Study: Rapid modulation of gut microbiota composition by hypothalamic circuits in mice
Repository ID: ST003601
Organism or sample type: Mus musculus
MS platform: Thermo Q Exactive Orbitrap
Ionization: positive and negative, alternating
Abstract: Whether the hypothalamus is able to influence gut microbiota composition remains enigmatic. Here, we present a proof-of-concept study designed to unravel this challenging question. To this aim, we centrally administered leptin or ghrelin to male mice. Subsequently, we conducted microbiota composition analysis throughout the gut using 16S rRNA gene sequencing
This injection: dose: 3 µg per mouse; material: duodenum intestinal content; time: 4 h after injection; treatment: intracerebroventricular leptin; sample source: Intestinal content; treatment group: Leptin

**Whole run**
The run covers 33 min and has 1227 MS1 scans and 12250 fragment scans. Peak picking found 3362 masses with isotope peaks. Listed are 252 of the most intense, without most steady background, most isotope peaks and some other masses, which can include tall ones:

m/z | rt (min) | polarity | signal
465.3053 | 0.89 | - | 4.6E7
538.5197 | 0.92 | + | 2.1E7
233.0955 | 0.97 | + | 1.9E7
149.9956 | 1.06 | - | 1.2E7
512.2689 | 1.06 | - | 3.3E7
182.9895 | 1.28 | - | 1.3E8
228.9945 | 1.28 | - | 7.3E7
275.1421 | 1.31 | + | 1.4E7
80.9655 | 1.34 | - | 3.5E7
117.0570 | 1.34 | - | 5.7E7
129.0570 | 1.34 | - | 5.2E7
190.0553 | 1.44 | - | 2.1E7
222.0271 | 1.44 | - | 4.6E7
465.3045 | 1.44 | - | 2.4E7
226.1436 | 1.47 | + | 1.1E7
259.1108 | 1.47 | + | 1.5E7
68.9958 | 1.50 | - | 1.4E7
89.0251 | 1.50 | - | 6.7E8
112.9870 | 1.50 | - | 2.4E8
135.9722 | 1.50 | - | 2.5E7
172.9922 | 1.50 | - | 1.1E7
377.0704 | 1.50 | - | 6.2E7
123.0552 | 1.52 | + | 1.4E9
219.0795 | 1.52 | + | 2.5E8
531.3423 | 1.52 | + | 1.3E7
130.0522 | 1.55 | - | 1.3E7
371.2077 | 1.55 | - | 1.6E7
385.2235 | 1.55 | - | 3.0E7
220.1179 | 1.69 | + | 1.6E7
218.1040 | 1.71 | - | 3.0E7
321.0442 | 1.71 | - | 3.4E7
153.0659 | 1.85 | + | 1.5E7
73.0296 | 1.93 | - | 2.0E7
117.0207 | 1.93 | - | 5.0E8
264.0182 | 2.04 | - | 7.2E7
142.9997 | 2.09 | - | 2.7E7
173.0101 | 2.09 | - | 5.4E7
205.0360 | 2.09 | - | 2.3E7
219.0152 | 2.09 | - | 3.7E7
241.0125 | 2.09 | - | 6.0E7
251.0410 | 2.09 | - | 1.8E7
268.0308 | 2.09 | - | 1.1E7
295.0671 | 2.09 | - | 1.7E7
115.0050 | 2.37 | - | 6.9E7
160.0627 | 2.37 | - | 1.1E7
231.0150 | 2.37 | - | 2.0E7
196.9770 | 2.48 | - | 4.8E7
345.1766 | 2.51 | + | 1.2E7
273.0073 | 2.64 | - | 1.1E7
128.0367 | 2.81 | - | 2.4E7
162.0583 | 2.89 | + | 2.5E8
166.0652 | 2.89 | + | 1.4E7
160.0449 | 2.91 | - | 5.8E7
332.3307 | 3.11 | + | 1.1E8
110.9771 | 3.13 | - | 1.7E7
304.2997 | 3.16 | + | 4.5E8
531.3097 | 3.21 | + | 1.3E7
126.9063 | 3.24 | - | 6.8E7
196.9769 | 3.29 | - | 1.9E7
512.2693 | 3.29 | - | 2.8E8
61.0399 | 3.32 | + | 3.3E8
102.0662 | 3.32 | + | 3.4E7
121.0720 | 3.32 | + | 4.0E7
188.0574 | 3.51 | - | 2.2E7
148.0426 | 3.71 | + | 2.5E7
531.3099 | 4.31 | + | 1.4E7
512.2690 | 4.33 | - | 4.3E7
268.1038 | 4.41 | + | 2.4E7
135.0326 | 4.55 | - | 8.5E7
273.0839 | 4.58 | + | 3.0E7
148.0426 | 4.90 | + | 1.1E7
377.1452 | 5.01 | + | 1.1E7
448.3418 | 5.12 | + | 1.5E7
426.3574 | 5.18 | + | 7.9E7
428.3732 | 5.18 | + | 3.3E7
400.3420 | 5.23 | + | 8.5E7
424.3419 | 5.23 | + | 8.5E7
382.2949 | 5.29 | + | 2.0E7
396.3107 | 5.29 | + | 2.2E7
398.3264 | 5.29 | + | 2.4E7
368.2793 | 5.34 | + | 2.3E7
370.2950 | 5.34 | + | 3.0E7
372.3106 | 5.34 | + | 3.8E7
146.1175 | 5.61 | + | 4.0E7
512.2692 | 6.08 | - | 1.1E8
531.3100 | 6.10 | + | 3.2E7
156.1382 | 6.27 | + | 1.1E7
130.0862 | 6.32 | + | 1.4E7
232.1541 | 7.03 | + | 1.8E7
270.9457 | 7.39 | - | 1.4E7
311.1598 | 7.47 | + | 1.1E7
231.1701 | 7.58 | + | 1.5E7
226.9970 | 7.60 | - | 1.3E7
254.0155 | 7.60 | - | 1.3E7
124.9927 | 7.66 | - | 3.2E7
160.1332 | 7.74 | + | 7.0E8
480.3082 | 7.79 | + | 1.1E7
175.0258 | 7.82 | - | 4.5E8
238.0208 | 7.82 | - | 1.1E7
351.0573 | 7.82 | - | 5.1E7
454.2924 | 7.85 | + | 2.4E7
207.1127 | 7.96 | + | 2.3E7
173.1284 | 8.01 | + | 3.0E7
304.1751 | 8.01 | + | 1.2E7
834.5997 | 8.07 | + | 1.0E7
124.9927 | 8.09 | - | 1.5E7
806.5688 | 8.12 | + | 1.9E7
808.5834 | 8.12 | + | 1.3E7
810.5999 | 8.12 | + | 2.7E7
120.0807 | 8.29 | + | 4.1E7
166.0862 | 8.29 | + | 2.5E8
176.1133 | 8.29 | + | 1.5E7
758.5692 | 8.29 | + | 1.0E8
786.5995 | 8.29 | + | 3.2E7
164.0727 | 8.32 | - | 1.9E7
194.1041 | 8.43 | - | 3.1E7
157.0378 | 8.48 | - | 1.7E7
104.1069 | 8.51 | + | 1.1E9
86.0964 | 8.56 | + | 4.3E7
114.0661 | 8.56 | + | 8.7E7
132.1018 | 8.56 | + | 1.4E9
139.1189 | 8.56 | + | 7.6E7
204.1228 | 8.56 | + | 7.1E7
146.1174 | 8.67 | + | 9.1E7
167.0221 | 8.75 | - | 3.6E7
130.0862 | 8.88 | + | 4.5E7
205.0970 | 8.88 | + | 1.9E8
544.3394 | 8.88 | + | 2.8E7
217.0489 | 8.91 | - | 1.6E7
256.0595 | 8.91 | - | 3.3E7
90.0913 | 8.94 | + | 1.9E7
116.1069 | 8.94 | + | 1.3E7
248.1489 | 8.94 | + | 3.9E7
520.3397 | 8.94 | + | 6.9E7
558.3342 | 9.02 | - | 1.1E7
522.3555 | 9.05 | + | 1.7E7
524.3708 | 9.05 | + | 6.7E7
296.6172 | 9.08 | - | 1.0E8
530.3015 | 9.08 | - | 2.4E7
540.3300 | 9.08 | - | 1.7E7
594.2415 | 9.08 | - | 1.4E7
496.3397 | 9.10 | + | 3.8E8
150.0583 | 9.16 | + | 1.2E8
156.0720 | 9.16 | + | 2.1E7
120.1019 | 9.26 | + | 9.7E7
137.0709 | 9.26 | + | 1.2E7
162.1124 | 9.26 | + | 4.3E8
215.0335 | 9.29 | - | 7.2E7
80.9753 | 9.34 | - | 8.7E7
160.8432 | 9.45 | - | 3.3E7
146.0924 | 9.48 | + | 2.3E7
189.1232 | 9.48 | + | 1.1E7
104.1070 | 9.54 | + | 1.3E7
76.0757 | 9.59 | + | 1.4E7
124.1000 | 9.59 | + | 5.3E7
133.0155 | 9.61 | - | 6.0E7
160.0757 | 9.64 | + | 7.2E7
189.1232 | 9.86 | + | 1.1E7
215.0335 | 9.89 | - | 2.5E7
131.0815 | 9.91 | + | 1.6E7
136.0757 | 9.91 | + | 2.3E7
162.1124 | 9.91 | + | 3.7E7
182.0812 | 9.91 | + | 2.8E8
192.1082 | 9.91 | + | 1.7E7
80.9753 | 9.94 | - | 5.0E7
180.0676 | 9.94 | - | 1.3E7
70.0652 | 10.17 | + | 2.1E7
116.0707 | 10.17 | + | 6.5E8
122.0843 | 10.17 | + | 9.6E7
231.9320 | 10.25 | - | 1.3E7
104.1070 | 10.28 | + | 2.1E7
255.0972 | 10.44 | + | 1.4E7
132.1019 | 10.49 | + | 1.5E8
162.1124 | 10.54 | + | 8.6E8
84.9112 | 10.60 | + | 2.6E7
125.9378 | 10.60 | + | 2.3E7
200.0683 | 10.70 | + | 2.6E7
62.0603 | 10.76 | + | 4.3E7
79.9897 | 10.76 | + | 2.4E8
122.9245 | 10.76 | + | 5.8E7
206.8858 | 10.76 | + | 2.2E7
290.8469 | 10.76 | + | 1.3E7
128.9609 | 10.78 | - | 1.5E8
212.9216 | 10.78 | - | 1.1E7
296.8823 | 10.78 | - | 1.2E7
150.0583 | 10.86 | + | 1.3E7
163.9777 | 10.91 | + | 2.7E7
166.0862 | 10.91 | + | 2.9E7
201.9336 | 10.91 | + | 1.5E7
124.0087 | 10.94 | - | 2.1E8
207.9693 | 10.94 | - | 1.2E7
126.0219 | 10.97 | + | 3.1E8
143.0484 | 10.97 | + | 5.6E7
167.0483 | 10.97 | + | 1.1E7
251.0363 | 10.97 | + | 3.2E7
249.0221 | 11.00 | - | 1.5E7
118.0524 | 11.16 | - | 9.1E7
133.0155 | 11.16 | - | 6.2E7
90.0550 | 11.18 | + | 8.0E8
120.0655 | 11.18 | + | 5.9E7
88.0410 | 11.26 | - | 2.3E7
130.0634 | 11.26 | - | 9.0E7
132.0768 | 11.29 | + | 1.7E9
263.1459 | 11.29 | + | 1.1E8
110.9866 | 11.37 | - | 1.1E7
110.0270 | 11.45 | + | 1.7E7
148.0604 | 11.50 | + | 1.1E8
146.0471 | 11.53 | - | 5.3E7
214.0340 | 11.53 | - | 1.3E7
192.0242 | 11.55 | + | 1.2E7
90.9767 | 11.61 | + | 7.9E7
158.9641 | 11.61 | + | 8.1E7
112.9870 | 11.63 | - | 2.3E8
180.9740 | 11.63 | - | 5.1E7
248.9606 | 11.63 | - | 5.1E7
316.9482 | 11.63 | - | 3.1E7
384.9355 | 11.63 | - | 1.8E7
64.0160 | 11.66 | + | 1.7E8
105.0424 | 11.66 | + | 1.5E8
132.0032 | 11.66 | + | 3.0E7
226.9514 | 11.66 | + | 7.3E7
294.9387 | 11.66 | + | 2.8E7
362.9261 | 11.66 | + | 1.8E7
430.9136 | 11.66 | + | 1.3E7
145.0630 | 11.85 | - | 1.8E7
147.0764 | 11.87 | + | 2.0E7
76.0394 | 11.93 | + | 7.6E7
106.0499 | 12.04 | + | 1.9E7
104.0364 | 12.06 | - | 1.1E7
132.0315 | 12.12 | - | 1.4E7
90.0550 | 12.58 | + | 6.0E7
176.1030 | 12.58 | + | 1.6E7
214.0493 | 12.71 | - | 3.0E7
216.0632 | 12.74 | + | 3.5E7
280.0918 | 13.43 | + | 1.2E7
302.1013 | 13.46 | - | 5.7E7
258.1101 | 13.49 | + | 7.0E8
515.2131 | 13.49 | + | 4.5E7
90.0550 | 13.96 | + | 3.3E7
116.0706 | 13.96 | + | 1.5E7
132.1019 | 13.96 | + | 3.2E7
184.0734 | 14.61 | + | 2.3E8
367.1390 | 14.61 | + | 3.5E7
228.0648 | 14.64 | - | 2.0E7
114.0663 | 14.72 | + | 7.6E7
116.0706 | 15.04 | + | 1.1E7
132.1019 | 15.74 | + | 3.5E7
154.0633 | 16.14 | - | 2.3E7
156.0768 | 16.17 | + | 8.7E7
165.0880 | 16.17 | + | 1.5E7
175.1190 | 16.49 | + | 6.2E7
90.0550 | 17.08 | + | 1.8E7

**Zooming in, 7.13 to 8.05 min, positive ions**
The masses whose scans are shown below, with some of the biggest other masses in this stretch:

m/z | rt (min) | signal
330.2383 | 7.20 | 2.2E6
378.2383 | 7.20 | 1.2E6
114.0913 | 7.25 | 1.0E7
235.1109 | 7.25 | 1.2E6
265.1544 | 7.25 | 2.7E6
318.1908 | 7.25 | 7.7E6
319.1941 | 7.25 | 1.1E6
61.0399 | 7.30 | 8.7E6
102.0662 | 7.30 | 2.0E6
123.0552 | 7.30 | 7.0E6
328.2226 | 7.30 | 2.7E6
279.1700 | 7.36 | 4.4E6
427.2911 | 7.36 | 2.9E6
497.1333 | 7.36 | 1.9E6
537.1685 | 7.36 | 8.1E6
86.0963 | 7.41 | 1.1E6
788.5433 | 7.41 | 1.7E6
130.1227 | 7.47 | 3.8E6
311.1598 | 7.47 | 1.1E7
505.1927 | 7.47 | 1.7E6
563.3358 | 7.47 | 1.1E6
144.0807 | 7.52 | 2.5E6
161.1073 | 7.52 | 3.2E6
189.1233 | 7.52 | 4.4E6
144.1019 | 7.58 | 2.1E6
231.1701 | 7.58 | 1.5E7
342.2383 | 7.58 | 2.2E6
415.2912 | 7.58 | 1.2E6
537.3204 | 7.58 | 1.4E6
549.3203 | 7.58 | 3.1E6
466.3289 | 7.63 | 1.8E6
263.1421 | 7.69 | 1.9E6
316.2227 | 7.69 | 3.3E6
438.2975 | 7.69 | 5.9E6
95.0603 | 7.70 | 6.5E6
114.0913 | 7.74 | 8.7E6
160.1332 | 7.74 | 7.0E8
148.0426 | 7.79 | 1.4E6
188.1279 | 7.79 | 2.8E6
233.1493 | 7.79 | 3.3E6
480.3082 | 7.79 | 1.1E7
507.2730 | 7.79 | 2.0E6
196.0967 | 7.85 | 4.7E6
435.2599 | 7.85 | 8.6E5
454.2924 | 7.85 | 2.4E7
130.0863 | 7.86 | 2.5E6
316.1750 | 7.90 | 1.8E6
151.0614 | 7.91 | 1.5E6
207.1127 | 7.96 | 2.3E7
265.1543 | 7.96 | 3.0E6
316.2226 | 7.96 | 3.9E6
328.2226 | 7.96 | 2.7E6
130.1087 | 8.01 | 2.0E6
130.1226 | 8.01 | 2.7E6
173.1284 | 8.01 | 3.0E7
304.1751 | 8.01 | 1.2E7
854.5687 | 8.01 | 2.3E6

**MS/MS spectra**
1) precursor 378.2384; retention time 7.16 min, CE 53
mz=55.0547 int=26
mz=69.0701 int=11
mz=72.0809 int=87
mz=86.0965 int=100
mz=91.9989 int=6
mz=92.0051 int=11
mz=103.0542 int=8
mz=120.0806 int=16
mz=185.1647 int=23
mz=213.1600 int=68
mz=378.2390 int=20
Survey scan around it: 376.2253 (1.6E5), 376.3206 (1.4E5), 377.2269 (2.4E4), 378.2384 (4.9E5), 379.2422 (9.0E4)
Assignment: Ion C20H32N3O4+, likely [M+H]+ of C20H31N3O4; structure open. Likely class: Polypeptides.
Ranked candidates for C20H31N3O4 [M+H]+:
Ile-Val-Phe, CCC(C)C(N)C(=O)NC(C(=O)NC(Cc1ccccc1)C(=O)O)C(C)C 44%
Leu-Val-Phe, CC(C)CC(N)C(=O)NC(C(=O)NC(Cc1ccccc1)C(=O)O)C(C)C 4%
Val-Ile-Phe, CCC(C)C(NC(=O)C(N)C(C)C)C(=O)NC(Cc1ccccc1)C(=O)O 3%
other 49%
Fragment ions:
378.2390 = C20H32N3O4+ precursor
213.1600 = C11H21N2O2+
185.1647 = C10H21N2O+
120.0806 = C8H10N+
103.0542 = C8H7+
91.9989 = CH2NO4+
86.0965 = C5H12N+
72.0809 = C4H10N+
69.0701 = C5H9+
55.0547 = C4H7+

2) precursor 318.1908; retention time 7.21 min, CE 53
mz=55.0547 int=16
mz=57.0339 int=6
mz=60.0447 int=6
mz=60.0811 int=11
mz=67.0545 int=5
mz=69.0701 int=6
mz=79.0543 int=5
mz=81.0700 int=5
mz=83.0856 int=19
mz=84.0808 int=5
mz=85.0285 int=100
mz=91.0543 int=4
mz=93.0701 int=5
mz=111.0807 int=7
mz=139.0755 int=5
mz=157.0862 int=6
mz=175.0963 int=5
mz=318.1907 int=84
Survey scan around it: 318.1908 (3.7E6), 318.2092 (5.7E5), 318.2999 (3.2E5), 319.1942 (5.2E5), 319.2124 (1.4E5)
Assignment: Level 3: CAR 8:1;O2 | C15H27NO6 | [M+H]+.
Fragment ions:
318.1907 = C15H28NO6+ precursor
175.0963 = C8H15O4+
157.0862 = C8H13O3+
139.0755 = C8H11O2+
111.0807 = C7H11O+
93.0701 = C7H9+
91.0543 = C7H7+
85.0285 = C4H5O2+
84.0808 = C5H10N+
83.0856 = C6H11+
81.0700 = C6H9+
79.0543 = C6H7+
69.0701 = C5H9+
67.0545 = C5H7+
60.0811 = C3H10N+
60.0447 = C2H6NO+
57.0339 = C3H5O+
55.0547 = C4H7+

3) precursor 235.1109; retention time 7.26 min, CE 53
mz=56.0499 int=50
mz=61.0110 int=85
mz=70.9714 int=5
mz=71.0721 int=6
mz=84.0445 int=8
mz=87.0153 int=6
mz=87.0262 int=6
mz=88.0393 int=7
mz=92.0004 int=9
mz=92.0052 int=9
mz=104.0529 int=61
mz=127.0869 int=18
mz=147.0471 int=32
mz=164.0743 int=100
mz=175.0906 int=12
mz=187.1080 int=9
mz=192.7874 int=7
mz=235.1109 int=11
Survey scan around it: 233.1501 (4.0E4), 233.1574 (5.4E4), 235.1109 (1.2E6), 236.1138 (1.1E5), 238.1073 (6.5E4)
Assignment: Ion C9H19N2O3S+, likely [M+H]+ of C9H18N2O3S; structure open. Likely class: Carboxylic acids and derivatives.
Ranked candidates for C9H18N2O3S [M+H]+:
COC(=O)C(CCSC)NC(=O)C(C)N (in silico) 20%
other 80%
Fragment ions:
235.1109 = C9H19N2O3S+ precursor
187.1080 = C8H15N2O3+
175.0906 = C7H15N2OS+
164.0743 = C6H14NO2S+
147.0471 = C6H11O2S+
127.0869 = C6H11N2O+
104.0529 = C4H10NS+
88.0393 = C3H6NO2+
87.0262 = C4H7S+
84.0445 = C4H6NO+
61.0110 = C2H5S+
56.0499 = C3H6N+

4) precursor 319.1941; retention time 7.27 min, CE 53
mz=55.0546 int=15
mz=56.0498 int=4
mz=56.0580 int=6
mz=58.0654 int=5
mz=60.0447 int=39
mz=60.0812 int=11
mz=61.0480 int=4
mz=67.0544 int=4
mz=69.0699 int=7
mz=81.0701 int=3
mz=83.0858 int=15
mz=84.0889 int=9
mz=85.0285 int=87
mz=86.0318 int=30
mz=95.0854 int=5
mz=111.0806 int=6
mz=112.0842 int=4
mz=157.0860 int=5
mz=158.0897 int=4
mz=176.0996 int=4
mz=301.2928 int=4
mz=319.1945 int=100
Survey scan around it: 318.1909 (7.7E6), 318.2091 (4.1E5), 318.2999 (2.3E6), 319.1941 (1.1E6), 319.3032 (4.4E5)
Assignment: Tentatively the lipid CAR 8:1;O2 (C15H27NO6, [M+H]+). The selected precursor is its M+1 isotope peak.

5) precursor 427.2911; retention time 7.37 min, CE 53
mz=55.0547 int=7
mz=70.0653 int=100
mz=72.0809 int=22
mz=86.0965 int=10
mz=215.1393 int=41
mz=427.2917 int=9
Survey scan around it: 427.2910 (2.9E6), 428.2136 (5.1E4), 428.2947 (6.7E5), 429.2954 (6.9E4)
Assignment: Ion C21H39N4O5+, likely [M+H]+ of C21H38N4O5; structure open. Likely class: Polypeptides.
Ranked candidates for C21H38N4O5 [M+H]+:
CC(C)CC(NC(=O)C(N)C(C)C)C(=O)N1CCCC1C(=O)NC(C(=O)O)C(C)C 7%
CCC(C)C(NC(=O)C(N)C(C)C)C(=O)N1CCCC1C(=O)NC(C(=O)O)C(C)C (in silico) 6%
CC(C)CC(N)C(=O)NC(C(=O)N1CCCC1C(=O)NC(C(=O)O)C(C)C)C(C)C (in silico) 4%
CCC(C)C(N)C(=O)NC(C(=O)N1CCCC1C(=O)NC(C(=O)O)C(C)C)C(C)C (in silico) 3%
other 80%
Fragment ions:
427.2917 = C21H39N4O5+ precursor
215.1393 = C10H19N2O3+
86.0965 = C5H12N+
72.0809 = C4H10N+
70.0653 = C4H8N+
55.0547 = C4H7+

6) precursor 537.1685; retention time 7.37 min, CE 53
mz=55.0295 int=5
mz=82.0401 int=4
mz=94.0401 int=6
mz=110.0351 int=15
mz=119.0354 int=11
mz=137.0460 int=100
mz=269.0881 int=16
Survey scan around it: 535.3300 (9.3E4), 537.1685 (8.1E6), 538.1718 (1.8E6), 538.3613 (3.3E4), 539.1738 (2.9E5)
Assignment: Composition C20H25N8O10+; not identified further. Likely class: Purine nucleosides.
Fragment ions:
269.0881 = C10H13N4O5+
137.0460 = C5H5N4O+
119.0354 = C5H3N4+
110.0351 = C4H4N3O+
94.0401 = C4H4N3+
82.0401 = C3H4N3+
55.0295 = C2H3N2+

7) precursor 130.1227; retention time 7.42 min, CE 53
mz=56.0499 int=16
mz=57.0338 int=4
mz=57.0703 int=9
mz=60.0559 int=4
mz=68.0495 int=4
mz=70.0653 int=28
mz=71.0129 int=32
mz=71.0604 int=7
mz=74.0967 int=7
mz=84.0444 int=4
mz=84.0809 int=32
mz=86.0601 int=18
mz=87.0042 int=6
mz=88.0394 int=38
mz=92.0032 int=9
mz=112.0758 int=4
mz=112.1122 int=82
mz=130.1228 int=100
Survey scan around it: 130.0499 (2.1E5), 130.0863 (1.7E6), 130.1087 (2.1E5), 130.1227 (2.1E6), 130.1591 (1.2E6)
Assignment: Ion C7H16NO+, likely [M+H]+ of C7H15NO; structure open.
Fragment ions:
130.1228 = C7H16NO+ precursor
112.1122 = C7H14N+
86.0601 = C4H8NO+
84.0809 = C5H10N+
74.0967 = C4H12N+
70.0653 = C4H8N+
68.0495 = C4H6N+
57.0703 = C4H9+
57.0338 = C3H5O+
56.0499 = C3H6N+

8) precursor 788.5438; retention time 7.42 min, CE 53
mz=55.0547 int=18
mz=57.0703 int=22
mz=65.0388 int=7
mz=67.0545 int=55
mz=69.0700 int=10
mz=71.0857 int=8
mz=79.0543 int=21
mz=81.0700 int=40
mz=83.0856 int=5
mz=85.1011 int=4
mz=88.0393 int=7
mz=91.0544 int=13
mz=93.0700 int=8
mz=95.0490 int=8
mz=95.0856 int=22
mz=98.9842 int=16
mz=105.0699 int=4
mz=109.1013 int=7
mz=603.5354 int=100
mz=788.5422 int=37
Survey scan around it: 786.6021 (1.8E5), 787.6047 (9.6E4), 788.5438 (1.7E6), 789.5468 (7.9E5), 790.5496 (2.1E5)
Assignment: Fragments are those of a phosphatidylserine. Mass fits PS 36:2, C42H78NO10P, as [M+H]+.
Fragment ions:
788.5422 = C42H79NO10P+ precursor
603.5354 = C39H71O4+
109.1013 = C8H13+
105.0699 = C8H9+
98.9842 = H4O4P+
95.0856 = C7H11+
95.0490 = C6H7O+
93.0700 = C7H9+
91.0544 = C7H7+
88.0393 = C3H6NO2+
85.1011 = C6H13+
83.0856 = C6H11+
81.0700 = C6H9+
79.0543 = C6H7+
71.0857 = C5H11+
69.0700 = C5H9+
67.0545 = C5H7+
65.0388 = C5H5+
57.0703 = C4H9+
55.0547 = C4H7+

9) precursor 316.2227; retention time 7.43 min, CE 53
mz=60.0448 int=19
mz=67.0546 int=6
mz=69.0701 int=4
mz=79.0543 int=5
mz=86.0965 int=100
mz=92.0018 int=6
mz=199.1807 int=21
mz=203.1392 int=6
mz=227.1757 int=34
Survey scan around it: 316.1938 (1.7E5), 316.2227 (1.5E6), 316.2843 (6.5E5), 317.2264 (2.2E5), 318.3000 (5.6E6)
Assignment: Ion C15H30N3O4+, likely [M+H]+ of C15H29N3O4; structure open. Likely class: Polypeptides.
Ranked candidates for C15H29N3O4 [M+H]+:
Ile-Ile-Ala, CCC(C)C(N)C(=O)NC(C(=O)NC(C)C(=O)O)C(C)CC 8%
Leu-Leu-Ala, CC(C)CC(N)C(=O)NC(CC(C)C)C(=O)NC(C)C(=O)O 6%
Ile-Leu-Ala, CCC(C)C(N)C(=O)NC(CC(C)C)C(=O)NC(C)C(=O)O 6%
Leu-Ile-Ala, CCC(C)C(NC(=O)C(N)CC(C)C)C(=O)NC(C)C(=O)O 5%
other 75%
Fragment ions:
227.1757 = C12H23N2O2+
203.1392 = C9H19N2O3+
199.1807 = C11H23N2O+
86.0965 = C5H12N+
79.0543 = C6H7+
69.0701 = C5H9+
67.0546 = C5H7+
60.0448 = C2H6NO+

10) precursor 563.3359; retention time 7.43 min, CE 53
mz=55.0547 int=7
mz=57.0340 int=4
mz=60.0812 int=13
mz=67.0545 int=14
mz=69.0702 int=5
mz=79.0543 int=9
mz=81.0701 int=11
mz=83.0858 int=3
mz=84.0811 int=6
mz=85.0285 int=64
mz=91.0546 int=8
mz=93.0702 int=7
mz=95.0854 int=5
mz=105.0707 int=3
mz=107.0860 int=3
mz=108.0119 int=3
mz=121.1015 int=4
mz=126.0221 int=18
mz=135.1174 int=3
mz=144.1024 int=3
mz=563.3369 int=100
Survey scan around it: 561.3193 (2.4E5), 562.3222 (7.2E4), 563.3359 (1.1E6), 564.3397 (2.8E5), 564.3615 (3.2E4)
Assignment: Composition C27H51N2O8S+; not identified further.
Fragment ions:
563.3369 = C27H51N2O8S+ precursor
144.1024 = C7H14NO2+
135.1174 = C10H15+
126.0221 = C2H8NO3S+
121.1015 = C9H13+
108.0119 = C2H6NO2S+
107.0860 = C8H11+
105.0707 = C8H9+
95.0854 = C7H11+
93.0702 = C7H9+
91.0546 = C7H7+
85.0285 = C4H5O2+
84.0811 = C5H10N+
83.0858 = C6H11+
81.0701 = C6H9+
79.0543 = C6H7+
69.0702 = C5H9+
67.0545 = C5H7+
60.0812 = C3H10N+
57.0340 = C3H5O+
55.0547 = C4H7+

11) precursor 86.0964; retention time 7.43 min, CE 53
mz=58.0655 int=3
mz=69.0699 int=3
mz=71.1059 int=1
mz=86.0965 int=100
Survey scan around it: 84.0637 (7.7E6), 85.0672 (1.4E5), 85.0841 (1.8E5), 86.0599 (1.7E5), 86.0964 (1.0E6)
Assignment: Comes out with scan 5, which has this ion among its fragments, so it may be a piece formed before the scan. Going by this scan only: Composition C5H12N+; not identified further. Possibly formed in the source.
Fragment ions:
86.0965 = C5H12N+ precursor
69.0699 = C5H9+
58.0655 = C3H8N+

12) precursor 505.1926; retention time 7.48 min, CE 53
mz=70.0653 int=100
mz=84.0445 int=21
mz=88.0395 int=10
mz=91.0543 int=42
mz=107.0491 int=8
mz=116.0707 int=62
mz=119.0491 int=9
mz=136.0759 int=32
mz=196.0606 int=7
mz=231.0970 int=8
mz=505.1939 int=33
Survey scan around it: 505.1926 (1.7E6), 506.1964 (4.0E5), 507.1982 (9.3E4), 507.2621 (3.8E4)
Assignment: Ion C23H29N4O9+, likely [M+H]+ of C23H28N4O9; structure open. Likely class: Polypeptides.
Ranked candidates for C23H28N4O9 [M+H]+:
O=C(O)CC(NC(=O)C(Cc1ccc(O)cc1)NC(=O)C1CCC(=O)N1)C(=O)N1CCCC1C(=O)O (in silico) 20%
other 80%
Fragment ions:
505.1939 = C23H29N4O9+ precursor
231.0970 = C9H15N2O5+
196.0606 = C9H10NO4+
136.0759 = C8H10NO+
119.0491 = C8H7O+
116.0707 = C5H10NO2+
107.0491 = C7H7O+
91.0543 = C7H7+
88.0395 = C3H6NO2+
84.0445 = C4H6NO+
70.0653 = C4H8N+

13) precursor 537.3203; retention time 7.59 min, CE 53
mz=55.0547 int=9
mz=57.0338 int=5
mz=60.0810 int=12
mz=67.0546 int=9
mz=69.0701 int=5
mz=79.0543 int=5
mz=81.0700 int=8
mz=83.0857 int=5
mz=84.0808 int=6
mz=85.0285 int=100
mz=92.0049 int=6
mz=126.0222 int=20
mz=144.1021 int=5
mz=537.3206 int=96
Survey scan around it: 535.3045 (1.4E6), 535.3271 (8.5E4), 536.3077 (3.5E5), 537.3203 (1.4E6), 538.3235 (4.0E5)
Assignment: Composition C25H49N2O8S+; not identified further. Likely class: Fatty Acyls.
Fragment ions:
537.3206 = C25H49N2O8S+ precursor
144.1021 = C7H14NO2+
126.0222 = C2H8NO3S+
85.0285 = C4H5O2+
84.0808 = C5H10N+
83.0857 = C6H11+
81.0700 = C6H9+
79.0543 = C6H7+
69.0701 = C5H9+
67.0546 = C5H7+
60.0810 = C3H10N+
57.0338 = C3H5O+
55.0547 = C4H7+

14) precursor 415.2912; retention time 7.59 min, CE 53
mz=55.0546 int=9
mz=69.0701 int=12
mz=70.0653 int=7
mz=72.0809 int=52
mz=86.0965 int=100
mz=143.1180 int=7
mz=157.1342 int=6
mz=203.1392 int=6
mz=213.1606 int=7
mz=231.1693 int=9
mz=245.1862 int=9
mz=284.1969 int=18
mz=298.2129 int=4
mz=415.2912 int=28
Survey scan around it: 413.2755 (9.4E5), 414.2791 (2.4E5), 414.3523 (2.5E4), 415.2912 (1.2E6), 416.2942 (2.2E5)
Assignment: Ion C20H39N4O5+, likely [M+H]+ of C20H38N4O5; structure open. Likely class: Polypeptides.
Ranked candidates for C20H38N4O5 [M+H]+:
CCC(C)C(NC(=O)C(NC(=O)C(NC(=O)C(C)N)C(C)CC)C(C)C)C(=O)O (in silico) 7%
CCC(C)C(NC(=O)C(C)N)C(=O)NC(C(=O)NC(CC(C)C)C(=O)O)C(C)C (in silico) 3%
other 90%
Fragment ions:
415.2912 = C20H39N4O5+ precursor
298.2129 = C15H28N3O3+
284.1969 = C14H26N3O3+
245.1862 = C12H25N2O3+
213.1606 = C11H21N2O2+
203.1392 = C9H19N2O3+
157.1342 = C8H17N2O+
143.1180 = C7H15N2O+
86.0965 = C5H12N+
72.0809 = C4H10N+
70.0653 = C4H8N+
69.0701 = C5H9+
55.0546 = C4H7+

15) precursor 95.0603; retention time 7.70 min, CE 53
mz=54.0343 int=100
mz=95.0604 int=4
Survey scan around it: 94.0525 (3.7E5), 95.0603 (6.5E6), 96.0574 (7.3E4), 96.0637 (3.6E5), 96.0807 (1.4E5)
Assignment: Composition C5H7N2+; not identified further.
Fragment ions:
95.0604 = C5H7N2+ precursor
54.0343 = C3H4N+

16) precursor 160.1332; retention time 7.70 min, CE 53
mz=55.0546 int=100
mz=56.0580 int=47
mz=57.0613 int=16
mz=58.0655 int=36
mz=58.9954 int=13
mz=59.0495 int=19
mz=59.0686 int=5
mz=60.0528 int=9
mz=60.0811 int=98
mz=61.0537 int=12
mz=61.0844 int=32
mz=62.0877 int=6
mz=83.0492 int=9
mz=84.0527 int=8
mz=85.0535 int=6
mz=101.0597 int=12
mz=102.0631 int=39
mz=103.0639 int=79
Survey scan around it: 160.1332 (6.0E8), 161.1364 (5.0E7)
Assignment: Composition C8H18NO2+; not identified further.
Fragment ions:
101.0597 = C5H9O2+
83.0492 = C5H7O+
60.0811 = C3H10N+
59.0495 = C3H7O+
58.0655 = C3H8N+
55.0546 = C4H7+

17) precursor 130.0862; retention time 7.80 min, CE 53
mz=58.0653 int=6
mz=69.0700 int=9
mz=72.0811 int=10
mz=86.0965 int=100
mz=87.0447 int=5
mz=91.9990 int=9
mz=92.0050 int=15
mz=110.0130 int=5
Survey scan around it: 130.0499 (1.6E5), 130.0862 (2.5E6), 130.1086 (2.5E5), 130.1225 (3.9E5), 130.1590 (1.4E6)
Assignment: Composition C6H12NO2+; not identified further.
Fragment ions:
87.0447 = C4H7O2+
86.0965 = C5H12N+
72.0811 = C4H10N+
69.0700 = C5H9+
58.0653 = C3H8N+

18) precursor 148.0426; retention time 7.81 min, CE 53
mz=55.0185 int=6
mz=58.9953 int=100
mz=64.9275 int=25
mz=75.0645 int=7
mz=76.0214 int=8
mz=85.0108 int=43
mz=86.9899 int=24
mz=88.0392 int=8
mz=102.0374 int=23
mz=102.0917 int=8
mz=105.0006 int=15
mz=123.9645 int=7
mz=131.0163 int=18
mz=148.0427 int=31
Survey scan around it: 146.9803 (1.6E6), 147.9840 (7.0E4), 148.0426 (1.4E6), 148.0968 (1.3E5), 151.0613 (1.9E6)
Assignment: Composition C5H10NO2S+; not identified further. Likely class: Carboxylic acids and derivatives.
Fragment ions:
148.0427 = C5H10NO2S+ precursor
131.0163 = C5H7O2S+
105.0006 = C3H5O2S+
102.0374 = C4H8NS+
88.0392 = C3H6NO2+
86.9899 = C3H3OS+
85.0108 = C4H5S+
76.0214 = C2H6NS+
58.9953 = C2H3S+
55.0185 = C3H3O+

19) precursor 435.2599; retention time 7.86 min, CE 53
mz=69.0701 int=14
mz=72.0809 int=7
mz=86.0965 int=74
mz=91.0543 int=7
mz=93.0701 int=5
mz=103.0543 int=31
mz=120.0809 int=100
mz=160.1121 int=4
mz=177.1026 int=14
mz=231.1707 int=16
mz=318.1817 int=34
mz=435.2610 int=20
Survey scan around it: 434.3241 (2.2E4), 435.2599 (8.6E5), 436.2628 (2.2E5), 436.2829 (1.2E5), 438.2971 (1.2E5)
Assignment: Ion C22H35N4O5+, likely [M+H]+ of C22H34N4O5; structure open. Likely class: Polypeptides.
Ranked candidates for C22H34N4O5 [M+H]+:
CCC(C)C(NC(=O)CNC(=O)C(N)Cc1ccccc1)C(=O)NC(C(=O)O)C(C)C (in silico) 6%
CCC(C)C(NC(=O)C(Cc1ccccc1)NC(=O)CN)C(=O)NC(C(=O)O)C(C)C (in silico) 5%
other 89%
Fragment ions:
435.2610 = C22H35N4O5+ precursor
318.1817 = C17H24N3O3+
231.1707 = C11H23N2O3+
177.1026 = C10H13N2O+
160.1121 = C11H14N+
120.0809 = C8H10N+
103.0543 = C8H7+
93.0701 = C7H9+
91.0543 = C7H7+
86.0965 = C5H12N+
72.0809 = C4H10N+
69.0701 = C5H9+

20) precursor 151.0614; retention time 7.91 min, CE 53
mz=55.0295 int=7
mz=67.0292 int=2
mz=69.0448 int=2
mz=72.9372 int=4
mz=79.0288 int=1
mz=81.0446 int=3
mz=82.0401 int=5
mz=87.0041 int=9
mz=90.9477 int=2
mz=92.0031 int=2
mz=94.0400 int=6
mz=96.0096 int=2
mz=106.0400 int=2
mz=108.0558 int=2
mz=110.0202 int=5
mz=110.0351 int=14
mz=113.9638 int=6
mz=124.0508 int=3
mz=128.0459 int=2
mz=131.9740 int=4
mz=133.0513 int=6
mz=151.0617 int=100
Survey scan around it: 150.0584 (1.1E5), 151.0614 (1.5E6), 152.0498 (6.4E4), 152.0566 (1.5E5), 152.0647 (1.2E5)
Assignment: Composition C6H7N4O+; not identified further. Likely class: Imidazopyrimidines.
Fragment ions:
151.0617 = C6H7N4O+ precursor
133.0513 = C6H5N4+
124.0508 = C5H6N3O+
110.0351 = C4H4N3O+
108.0558 = C5H6N3+
106.0400 = C5H4N3+
94.0400 = C4H4N3+
82.0401 = C3H4N3+
81.0446 = C4H5N2+
79.0288 = C4H3N2+
69.0448 = C3H5N2+
67.0292 = C3H3N2+
55.0295 = C2H3N2+

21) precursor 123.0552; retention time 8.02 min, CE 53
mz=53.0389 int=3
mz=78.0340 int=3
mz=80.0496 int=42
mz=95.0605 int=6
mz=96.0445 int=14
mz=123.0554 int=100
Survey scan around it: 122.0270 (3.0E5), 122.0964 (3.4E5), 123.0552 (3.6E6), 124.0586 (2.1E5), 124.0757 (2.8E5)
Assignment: Level 2: Nicotinamide | C6H6N2O | [M+H]+ | NC(=O)c1cccnc1. (Pyridines and derivatives).
Fragment ions:
123.0554 = C6H7N2O+ precursor
96.0445 = C5H6NO+
80.0496 = C5H6N+
78.0340 = C5H4N+
53.0389 = C4H5+

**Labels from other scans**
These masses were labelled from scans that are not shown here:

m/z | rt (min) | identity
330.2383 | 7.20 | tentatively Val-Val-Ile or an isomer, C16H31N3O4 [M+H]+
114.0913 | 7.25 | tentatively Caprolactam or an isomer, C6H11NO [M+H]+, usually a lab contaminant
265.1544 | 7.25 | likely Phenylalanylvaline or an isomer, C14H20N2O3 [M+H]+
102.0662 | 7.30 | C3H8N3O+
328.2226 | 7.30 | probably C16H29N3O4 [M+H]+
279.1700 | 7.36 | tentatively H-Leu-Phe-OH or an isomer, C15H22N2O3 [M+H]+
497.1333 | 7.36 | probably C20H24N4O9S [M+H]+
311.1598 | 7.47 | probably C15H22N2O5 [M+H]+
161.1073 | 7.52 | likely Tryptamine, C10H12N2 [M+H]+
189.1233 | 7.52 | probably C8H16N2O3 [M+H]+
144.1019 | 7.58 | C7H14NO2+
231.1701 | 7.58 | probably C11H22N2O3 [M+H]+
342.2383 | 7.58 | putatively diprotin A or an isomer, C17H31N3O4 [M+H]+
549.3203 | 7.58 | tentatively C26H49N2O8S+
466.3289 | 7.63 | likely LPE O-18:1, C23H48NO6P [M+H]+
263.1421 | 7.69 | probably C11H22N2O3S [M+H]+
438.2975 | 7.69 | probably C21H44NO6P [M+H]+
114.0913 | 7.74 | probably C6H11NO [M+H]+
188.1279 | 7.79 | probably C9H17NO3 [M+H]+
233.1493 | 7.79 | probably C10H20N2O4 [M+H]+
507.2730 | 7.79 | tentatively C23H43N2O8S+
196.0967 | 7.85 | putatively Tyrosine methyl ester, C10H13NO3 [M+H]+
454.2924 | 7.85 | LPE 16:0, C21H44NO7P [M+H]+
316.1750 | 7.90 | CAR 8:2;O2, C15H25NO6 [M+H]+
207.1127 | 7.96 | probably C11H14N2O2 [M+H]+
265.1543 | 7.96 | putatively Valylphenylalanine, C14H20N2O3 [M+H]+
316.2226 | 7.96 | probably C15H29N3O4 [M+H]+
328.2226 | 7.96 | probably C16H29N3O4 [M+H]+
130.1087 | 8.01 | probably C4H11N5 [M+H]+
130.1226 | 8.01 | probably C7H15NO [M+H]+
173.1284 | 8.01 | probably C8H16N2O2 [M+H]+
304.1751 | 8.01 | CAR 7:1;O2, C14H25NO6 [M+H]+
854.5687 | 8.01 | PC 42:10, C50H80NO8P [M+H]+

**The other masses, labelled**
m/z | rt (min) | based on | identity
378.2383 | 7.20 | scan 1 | probably C20H31N3O4 [M+H]+
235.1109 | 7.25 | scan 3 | probably C9H18N2O3S [M+H]+
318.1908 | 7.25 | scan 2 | CAR 8:1;O2, C15H27NO6 [M+H]+
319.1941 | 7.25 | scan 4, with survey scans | probably an isotope peak of 318.1908
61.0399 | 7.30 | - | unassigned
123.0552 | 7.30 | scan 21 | putatively Nicotinamide, C6H6N2O [M+H]+
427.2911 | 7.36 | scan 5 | probably C21H38N4O5 [M+H]+
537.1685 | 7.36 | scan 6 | C20H25N8O10+
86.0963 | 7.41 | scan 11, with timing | C5H12N+, probably an in-source fragment of the molecule that gives 427.2911 (C21H38N4O5)
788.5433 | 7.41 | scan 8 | PS 36:2, C42H78NO10P [M+H]+
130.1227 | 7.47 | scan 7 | probably C7H15NO [M+H]+
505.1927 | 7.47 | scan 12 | probably C23H28N4O9 [M+H]+
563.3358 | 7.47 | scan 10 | C27H51N2O8S+
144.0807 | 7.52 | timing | probably [M+H-NH3]+ of the molecule that gives 161.1073 (likely Tryptamine)
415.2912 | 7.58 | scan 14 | probably C20H38N4O5 [M+H]+
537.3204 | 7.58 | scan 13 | C25H49N2O8S+
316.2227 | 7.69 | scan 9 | probably C15H29N3O4 [M+H]+
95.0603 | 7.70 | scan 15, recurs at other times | C5H7N2+ (perhaps background, or a peak's tail)
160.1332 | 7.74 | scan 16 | C8H18NO2+
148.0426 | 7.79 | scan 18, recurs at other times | C5H10NO2S+ (perhaps background, or a peak's tail)
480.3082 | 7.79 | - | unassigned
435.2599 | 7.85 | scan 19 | probably C22H34N4O5 [M+H]+
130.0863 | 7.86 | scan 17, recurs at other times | C6H12NO2+ (perhaps background, or a peak's tail)
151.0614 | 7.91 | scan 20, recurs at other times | C6H7N4O+ (perhaps background, or a peak's tail)

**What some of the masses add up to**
- At 7.36 min, 2 masses probably come from one molecule, C21H38N4O5: 427.2911 [M+H]+ and 86.0963 fragment.
- At 7.52 min, 2 masses probably come from one molecule, likely Tryptamine (C10H12N2): 161.1073 [M+H]+ and 144.0807 [M+H-NH3]+.